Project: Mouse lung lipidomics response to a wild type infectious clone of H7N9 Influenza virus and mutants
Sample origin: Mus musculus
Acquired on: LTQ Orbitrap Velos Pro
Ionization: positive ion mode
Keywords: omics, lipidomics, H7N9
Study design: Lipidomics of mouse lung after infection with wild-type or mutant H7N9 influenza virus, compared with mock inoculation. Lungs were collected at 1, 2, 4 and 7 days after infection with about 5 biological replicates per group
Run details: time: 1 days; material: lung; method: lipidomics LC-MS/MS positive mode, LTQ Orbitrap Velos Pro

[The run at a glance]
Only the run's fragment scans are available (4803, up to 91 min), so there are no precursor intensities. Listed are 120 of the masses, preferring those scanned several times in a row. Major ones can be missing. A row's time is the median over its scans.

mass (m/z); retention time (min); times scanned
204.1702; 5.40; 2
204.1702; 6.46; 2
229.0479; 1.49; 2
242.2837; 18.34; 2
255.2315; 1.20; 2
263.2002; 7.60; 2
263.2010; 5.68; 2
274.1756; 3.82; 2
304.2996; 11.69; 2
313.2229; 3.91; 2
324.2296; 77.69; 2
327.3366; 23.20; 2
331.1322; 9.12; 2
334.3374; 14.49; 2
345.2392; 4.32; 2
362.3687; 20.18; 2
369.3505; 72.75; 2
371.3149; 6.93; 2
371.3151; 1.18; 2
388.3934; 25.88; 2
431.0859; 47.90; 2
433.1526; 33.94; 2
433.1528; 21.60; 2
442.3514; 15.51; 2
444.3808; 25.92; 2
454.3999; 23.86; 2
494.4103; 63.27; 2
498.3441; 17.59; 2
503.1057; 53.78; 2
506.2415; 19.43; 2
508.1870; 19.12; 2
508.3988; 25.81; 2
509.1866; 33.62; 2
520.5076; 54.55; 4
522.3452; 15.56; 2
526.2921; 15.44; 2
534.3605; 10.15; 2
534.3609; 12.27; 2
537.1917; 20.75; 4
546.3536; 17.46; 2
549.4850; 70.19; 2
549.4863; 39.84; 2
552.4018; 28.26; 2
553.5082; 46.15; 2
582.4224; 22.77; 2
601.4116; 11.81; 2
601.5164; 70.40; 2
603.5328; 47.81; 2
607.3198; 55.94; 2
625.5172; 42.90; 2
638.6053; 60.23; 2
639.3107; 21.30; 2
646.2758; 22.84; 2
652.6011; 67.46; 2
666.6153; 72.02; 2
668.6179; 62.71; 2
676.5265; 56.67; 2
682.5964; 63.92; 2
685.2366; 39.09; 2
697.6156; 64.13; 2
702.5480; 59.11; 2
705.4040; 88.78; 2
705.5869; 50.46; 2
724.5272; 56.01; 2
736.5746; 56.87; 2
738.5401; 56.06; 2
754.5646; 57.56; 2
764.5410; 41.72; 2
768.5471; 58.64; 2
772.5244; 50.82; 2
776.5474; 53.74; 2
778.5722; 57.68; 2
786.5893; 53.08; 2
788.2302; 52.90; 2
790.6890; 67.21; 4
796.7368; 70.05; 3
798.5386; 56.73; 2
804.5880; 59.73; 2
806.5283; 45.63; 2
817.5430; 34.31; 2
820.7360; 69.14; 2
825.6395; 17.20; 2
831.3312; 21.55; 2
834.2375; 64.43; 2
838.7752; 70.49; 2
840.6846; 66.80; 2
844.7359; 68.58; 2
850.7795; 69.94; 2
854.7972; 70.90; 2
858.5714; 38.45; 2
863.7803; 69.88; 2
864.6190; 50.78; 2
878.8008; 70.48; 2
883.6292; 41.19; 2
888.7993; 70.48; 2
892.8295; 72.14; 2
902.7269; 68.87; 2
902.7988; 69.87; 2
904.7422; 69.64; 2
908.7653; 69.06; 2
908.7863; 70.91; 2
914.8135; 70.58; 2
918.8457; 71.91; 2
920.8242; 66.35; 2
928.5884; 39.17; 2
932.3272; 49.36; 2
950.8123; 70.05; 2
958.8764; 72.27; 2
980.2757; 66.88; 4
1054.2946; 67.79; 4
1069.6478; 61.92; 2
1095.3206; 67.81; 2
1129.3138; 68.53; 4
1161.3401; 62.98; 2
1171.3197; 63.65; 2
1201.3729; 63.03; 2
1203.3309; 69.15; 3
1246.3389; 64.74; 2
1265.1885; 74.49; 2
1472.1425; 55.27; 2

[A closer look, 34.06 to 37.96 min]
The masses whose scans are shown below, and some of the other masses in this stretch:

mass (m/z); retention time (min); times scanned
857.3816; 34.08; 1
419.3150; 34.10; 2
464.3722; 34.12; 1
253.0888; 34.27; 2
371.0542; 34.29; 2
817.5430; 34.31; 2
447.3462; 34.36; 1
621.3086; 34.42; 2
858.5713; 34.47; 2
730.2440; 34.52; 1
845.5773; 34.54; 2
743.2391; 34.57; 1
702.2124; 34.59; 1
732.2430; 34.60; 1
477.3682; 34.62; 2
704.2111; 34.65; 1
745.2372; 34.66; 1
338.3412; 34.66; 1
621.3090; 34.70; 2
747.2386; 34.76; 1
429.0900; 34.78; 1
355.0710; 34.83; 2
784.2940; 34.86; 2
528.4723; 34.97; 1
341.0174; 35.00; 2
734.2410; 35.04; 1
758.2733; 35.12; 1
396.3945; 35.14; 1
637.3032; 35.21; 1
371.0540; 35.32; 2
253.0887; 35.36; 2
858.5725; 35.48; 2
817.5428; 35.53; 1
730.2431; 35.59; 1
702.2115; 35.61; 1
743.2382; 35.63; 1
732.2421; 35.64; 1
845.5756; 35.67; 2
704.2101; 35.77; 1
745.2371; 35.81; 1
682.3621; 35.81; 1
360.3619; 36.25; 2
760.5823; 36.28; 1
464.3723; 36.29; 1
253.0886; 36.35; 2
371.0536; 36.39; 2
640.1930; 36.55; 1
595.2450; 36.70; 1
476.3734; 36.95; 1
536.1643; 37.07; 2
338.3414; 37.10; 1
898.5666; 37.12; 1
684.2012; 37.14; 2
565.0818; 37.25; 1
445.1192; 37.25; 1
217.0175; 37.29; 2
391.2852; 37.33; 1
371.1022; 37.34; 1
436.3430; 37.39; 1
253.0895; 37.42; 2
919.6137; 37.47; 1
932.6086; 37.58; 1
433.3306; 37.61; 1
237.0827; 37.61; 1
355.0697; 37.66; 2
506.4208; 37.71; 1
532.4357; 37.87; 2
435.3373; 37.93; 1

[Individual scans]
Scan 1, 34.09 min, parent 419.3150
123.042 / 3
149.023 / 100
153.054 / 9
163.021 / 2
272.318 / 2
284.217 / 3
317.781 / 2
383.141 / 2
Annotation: Fragment formulas: 153.054 C8H9O3+, 149.023 C8H5O3+. C26H43O4+; most likely C26H42O4 as [M+H]+. No structure assigned. Confidence 0.77. Likely class: Benzene and substituted derivatives.
Structure candidates for C26H42O4 [M+H]+, most likely first: 29% Diisononyl phthalate, CC(C)CCCCCCOC(=O)c1ccccc1C(=O)OCCCCCCC(C)C; 5% Octyl decyl phthalate, CCCCCCCCCCOC(=O)c1ccccc1C(=O)OCCCCCCCC; 4% Dinonyl phthalate, CCCCCCCCCOC(=O)c1ccccc1C(=O)OCCCCCCCCC; 62% none of these

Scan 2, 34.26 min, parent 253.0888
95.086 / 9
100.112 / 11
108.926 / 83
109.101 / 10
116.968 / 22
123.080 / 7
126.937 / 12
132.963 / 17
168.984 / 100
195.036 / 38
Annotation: Fragments with one fitting formula: 123.080 C8H11O+, 109.101 C8H13+, 95.086 C7H11+.

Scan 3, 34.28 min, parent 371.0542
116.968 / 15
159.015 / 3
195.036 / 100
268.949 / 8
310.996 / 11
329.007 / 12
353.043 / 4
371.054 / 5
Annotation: Likely metal adduct ion. Confidence 0.78.

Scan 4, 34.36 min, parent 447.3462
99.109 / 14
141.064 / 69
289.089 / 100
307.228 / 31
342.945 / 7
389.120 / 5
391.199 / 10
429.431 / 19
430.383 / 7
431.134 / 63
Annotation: Tentative composition C28H47O4+. A better scan would help confirm this. Some main peaks are unassigned, so the spectrum may be mixed.

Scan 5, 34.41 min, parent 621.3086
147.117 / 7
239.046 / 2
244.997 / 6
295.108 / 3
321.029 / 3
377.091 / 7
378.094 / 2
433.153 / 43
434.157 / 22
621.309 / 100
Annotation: C33H51O7P2+; most likely C33H50O7P2 as [M+H]+. No structure assigned. A better scan would help confirm this. Confidence 0.86.
Structure candidates for C33H50O7P2 [M+H]+, most likely first: 29% CC(C)(C)c1ccc(OP2OCC3(CO2)COP(=O)(Oc2ccc(C(C)(C)C)cc2C(C)(C)C)OC3)c(C(C)(C)C)c1; 3% CC(C)(C)c1ccc(OP2(=O)OCC3(CO2)COP(=O)(c2ccc(C(C)(C)C)cc2C(C)(C)C)OC3)c(C(C)(C)C)c1 (in silico); 68% none of these

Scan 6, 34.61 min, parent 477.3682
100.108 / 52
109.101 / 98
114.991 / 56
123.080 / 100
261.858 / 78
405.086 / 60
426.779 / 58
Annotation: Tentative composition C28H49N2O4+. A better scan would help confirm this. Confidence 0.88.

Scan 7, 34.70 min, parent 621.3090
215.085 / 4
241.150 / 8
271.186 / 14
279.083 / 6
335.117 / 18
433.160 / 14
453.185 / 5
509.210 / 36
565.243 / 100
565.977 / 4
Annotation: The ion is C33H51O7P2+. A better scan would help confirm this.

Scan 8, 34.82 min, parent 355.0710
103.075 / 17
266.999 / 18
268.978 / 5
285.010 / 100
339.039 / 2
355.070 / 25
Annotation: Likely siloxane background ion. Confidence 0.95.

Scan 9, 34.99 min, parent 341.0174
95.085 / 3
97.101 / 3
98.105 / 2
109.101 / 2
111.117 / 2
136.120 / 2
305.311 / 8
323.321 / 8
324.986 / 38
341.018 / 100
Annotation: Fragments with one fitting formula: 109.101 C8H13+, 97.101 C7H13+, 95.085 C7H11+. Tentative formulas, best first: C14H14ClN2O2S2+, score 0.14.

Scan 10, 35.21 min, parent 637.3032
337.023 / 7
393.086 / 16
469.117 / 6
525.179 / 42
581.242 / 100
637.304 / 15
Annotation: Losses from the precursor: C4H8 to 581.242. Tentative formulas, best first: C27H50NaO15+, score 0.24.

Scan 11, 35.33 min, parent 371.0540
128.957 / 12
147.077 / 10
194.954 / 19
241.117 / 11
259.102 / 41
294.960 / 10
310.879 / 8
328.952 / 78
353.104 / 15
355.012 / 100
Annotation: Likely metal adduct ion. A better scan would help confirm this. Confidence 0.76.

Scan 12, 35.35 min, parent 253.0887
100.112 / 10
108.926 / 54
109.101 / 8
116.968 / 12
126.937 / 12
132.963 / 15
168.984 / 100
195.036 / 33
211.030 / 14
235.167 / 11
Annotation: Fragments with one fitting formula: 109.101 C8H13+.

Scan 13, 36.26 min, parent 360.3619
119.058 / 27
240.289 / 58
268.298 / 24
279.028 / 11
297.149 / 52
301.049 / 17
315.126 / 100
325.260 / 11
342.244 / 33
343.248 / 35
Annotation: Tentative composition C25H46N+.

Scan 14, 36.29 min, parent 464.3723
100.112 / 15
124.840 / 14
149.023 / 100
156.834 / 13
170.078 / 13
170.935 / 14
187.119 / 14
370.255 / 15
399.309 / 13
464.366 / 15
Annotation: The ion is C28H50NO4+. Confidence 0.98. Likely class: Benzene and substituted derivatives.
Structure candidates for C28H46O4 [M+NH4]+, most likely first: 29% Didecyl phthalate, CCCCCCCCCCOC(=O)c1ccccc1C(=O)OCCCCCCCCCC; 71% none of these

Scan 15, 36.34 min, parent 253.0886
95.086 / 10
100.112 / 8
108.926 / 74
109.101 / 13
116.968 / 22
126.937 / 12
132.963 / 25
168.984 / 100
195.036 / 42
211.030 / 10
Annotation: Fragments with one fitting formula: 109.101 C8H13+, 95.086 C7H11+.

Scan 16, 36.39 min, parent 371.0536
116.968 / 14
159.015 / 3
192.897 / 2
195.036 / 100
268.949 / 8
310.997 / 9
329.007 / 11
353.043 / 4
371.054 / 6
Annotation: Likely metal adduct ion. Confidence 0.78.

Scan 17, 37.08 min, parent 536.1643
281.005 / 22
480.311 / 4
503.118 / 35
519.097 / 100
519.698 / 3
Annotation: Likely siloxane background ion. A better scan would help confirm this. Confidence 0.93.

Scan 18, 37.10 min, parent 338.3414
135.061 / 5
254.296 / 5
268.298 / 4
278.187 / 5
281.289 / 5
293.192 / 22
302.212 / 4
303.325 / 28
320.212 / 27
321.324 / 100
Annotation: Tentative composition C22H44NO+. A better scan would help confirm this. Some main peaks are unassigned, so the spectrum may be mixed.

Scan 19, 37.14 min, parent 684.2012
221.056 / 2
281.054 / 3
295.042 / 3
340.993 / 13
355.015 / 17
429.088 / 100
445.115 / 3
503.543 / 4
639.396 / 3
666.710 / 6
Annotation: Likely siloxane background ion. A better scan would help confirm this. Confidence 0.93.

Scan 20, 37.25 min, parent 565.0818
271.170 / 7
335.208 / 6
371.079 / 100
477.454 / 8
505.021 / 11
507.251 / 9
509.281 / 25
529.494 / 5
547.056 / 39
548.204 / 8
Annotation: Tentative composition C16H27N2O16P2+.

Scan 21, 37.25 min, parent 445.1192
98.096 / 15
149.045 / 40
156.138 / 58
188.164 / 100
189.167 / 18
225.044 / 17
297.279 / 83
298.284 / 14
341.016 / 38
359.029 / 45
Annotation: Likely metal adduct ion. Confidence 0.96.

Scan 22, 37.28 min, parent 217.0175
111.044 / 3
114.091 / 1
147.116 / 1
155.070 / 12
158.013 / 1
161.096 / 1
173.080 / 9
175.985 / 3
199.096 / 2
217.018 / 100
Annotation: Fragments with one fitting formula: 111.044 C6H7O2+.

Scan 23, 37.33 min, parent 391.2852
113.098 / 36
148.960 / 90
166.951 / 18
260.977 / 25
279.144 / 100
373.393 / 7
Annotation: Tentative composition C24H39O4+. A better scan would help confirm this. Some main peaks are unassigned, so the spectrum may be mixed.

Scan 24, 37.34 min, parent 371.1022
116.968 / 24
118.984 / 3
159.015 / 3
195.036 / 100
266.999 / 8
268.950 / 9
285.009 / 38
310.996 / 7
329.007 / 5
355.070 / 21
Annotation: Likely siloxane background ion. Confidence 0.95.

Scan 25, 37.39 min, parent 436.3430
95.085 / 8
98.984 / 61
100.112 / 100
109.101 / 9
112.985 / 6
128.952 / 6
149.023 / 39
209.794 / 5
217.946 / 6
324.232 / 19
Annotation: Fragments with one fitting formula: 109.101 C8H13+, 100.112 C6H14N+, 95.085 C7H11+.

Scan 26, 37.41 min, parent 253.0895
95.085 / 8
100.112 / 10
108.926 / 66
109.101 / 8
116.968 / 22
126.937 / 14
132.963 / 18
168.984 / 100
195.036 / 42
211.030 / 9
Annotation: Fragments with one fitting formula: 109.101 C8H13+, 95.085 C7H11+.

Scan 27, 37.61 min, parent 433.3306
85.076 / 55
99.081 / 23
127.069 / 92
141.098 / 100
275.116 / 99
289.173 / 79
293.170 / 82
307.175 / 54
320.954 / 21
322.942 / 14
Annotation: Fragments with one fitting formula: 99.081 C6H11O+, 85.076 C4H9N2+.

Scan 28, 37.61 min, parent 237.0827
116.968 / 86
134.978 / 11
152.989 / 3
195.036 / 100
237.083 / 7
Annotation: Likely inorganic or metal-containing ion. Confidence 0.93.

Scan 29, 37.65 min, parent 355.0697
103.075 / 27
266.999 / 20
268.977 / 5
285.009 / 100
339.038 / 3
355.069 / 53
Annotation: Likely siloxane background ion. Confidence 0.95.

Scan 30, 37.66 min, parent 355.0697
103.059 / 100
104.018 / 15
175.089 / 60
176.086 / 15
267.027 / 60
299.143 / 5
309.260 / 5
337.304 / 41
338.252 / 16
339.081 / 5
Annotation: Likely siloxane background ion. A better scan would help confirm this. Confidence 0.93.

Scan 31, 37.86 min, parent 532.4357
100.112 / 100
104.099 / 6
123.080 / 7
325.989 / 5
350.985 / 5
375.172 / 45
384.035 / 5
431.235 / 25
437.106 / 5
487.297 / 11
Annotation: Tentative composition C33H58NO4+. A better scan would help confirm this. Confidence 0.70.

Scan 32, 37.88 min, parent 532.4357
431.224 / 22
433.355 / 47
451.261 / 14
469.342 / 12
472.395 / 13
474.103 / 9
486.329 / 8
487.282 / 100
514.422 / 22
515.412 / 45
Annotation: Tentative composition C33H58NO4+. A better scan would help confirm this.

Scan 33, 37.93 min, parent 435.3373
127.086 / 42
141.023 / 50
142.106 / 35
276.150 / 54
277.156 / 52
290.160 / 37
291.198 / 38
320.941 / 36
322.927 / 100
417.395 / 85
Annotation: Fragments with one fitting formula: 127.086 C6H11N2O+.

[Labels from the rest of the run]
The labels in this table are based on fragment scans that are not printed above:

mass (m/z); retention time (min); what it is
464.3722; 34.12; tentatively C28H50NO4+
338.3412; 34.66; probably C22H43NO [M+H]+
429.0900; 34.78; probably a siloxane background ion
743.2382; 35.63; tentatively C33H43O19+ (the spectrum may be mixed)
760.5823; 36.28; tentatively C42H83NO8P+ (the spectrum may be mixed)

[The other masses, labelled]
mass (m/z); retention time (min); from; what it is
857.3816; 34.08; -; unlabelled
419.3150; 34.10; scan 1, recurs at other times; probably C26H42O4 [M+H]+ (perhaps background, or a peak's tail)
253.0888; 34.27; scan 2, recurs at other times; unlabelled (perhaps background, or a peak's tail)
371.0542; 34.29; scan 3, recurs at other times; probably a metal adduct ion (perhaps background, or a peak's tail)
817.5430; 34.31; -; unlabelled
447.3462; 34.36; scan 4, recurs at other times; tentatively C28H47O4+ (the spectrum may be mixed) (perhaps background, or a peak's tail)
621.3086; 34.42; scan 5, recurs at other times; probably C33H50O7P2 [M+H]+ (perhaps background, or a peak's tail)
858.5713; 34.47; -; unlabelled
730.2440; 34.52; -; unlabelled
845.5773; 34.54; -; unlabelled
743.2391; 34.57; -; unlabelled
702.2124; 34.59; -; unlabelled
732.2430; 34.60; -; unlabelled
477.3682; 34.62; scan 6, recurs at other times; tentatively C28H49N2O4+ (perhaps background, or a peak's tail)
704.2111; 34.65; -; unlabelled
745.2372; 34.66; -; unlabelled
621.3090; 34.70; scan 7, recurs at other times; probably C33H51O7P2+ (perhaps background, or a peak's tail)
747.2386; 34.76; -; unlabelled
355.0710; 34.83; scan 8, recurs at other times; probably a siloxane background ion (perhaps background, or a peak's tail)
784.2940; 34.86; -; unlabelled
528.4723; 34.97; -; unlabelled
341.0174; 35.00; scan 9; unlabelled
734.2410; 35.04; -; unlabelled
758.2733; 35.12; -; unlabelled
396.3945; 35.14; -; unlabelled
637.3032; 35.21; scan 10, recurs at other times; unlabelled (perhaps background, or a peak's tail)
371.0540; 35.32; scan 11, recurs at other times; probably a metal adduct ion (perhaps background, or a peak's tail)
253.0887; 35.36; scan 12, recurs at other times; unlabelled (perhaps background, or a peak's tail)
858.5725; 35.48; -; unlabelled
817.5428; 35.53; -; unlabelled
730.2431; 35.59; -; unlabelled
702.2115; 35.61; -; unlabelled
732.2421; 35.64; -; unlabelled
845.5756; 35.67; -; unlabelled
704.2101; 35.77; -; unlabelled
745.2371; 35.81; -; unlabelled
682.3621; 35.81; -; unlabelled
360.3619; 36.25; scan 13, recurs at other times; tentatively C25H46N+ (perhaps background, or a peak's tail)
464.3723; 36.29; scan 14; C28H50NO4+
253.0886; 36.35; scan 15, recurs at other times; unlabelled (perhaps background, or a peak's tail)
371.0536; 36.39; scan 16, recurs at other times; probably a metal adduct ion (perhaps background, or a peak's tail)
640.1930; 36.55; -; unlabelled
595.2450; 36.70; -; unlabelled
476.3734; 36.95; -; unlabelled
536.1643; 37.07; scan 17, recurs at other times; probably a siloxane background ion (perhaps background, or a peak's tail)
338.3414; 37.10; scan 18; tentatively C22H44NO+ (the spectrum may be mixed)
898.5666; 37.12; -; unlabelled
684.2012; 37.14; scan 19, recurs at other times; probably a siloxane background ion (perhaps background, or a peak's tail)
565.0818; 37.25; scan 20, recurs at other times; tentatively C16H27N2O16P2+ (perhaps background, or a peak's tail)
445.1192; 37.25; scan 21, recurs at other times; probably a metal adduct ion (perhaps background, or a peak's tail)
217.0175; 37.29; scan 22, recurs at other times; unlabelled (perhaps background, or a peak's tail)
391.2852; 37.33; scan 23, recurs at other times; tentatively C24H39O4+ (the spectrum may be mixed) (perhaps background, or a peak's tail)
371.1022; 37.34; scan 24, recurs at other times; probably a siloxane background ion (perhaps background, or a peak's tail)
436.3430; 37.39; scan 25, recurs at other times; unlabelled (perhaps background, or a peak's tail)
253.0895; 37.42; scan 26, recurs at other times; unlabelled (perhaps background, or a peak's tail)
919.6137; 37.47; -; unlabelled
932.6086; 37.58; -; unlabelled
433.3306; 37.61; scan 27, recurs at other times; unlabelled (perhaps background, or a peak's tail)
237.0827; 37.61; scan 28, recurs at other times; probably an inorganic or metal-containing ion (perhaps background, or a peak's tail)
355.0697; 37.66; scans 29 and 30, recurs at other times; probably a siloxane background ion (perhaps background, or a peak's tail)
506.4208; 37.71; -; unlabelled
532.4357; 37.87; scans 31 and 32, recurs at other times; tentatively C33H58NO4+ (perhaps background, or a peak's tail)
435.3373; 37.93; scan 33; unlabelled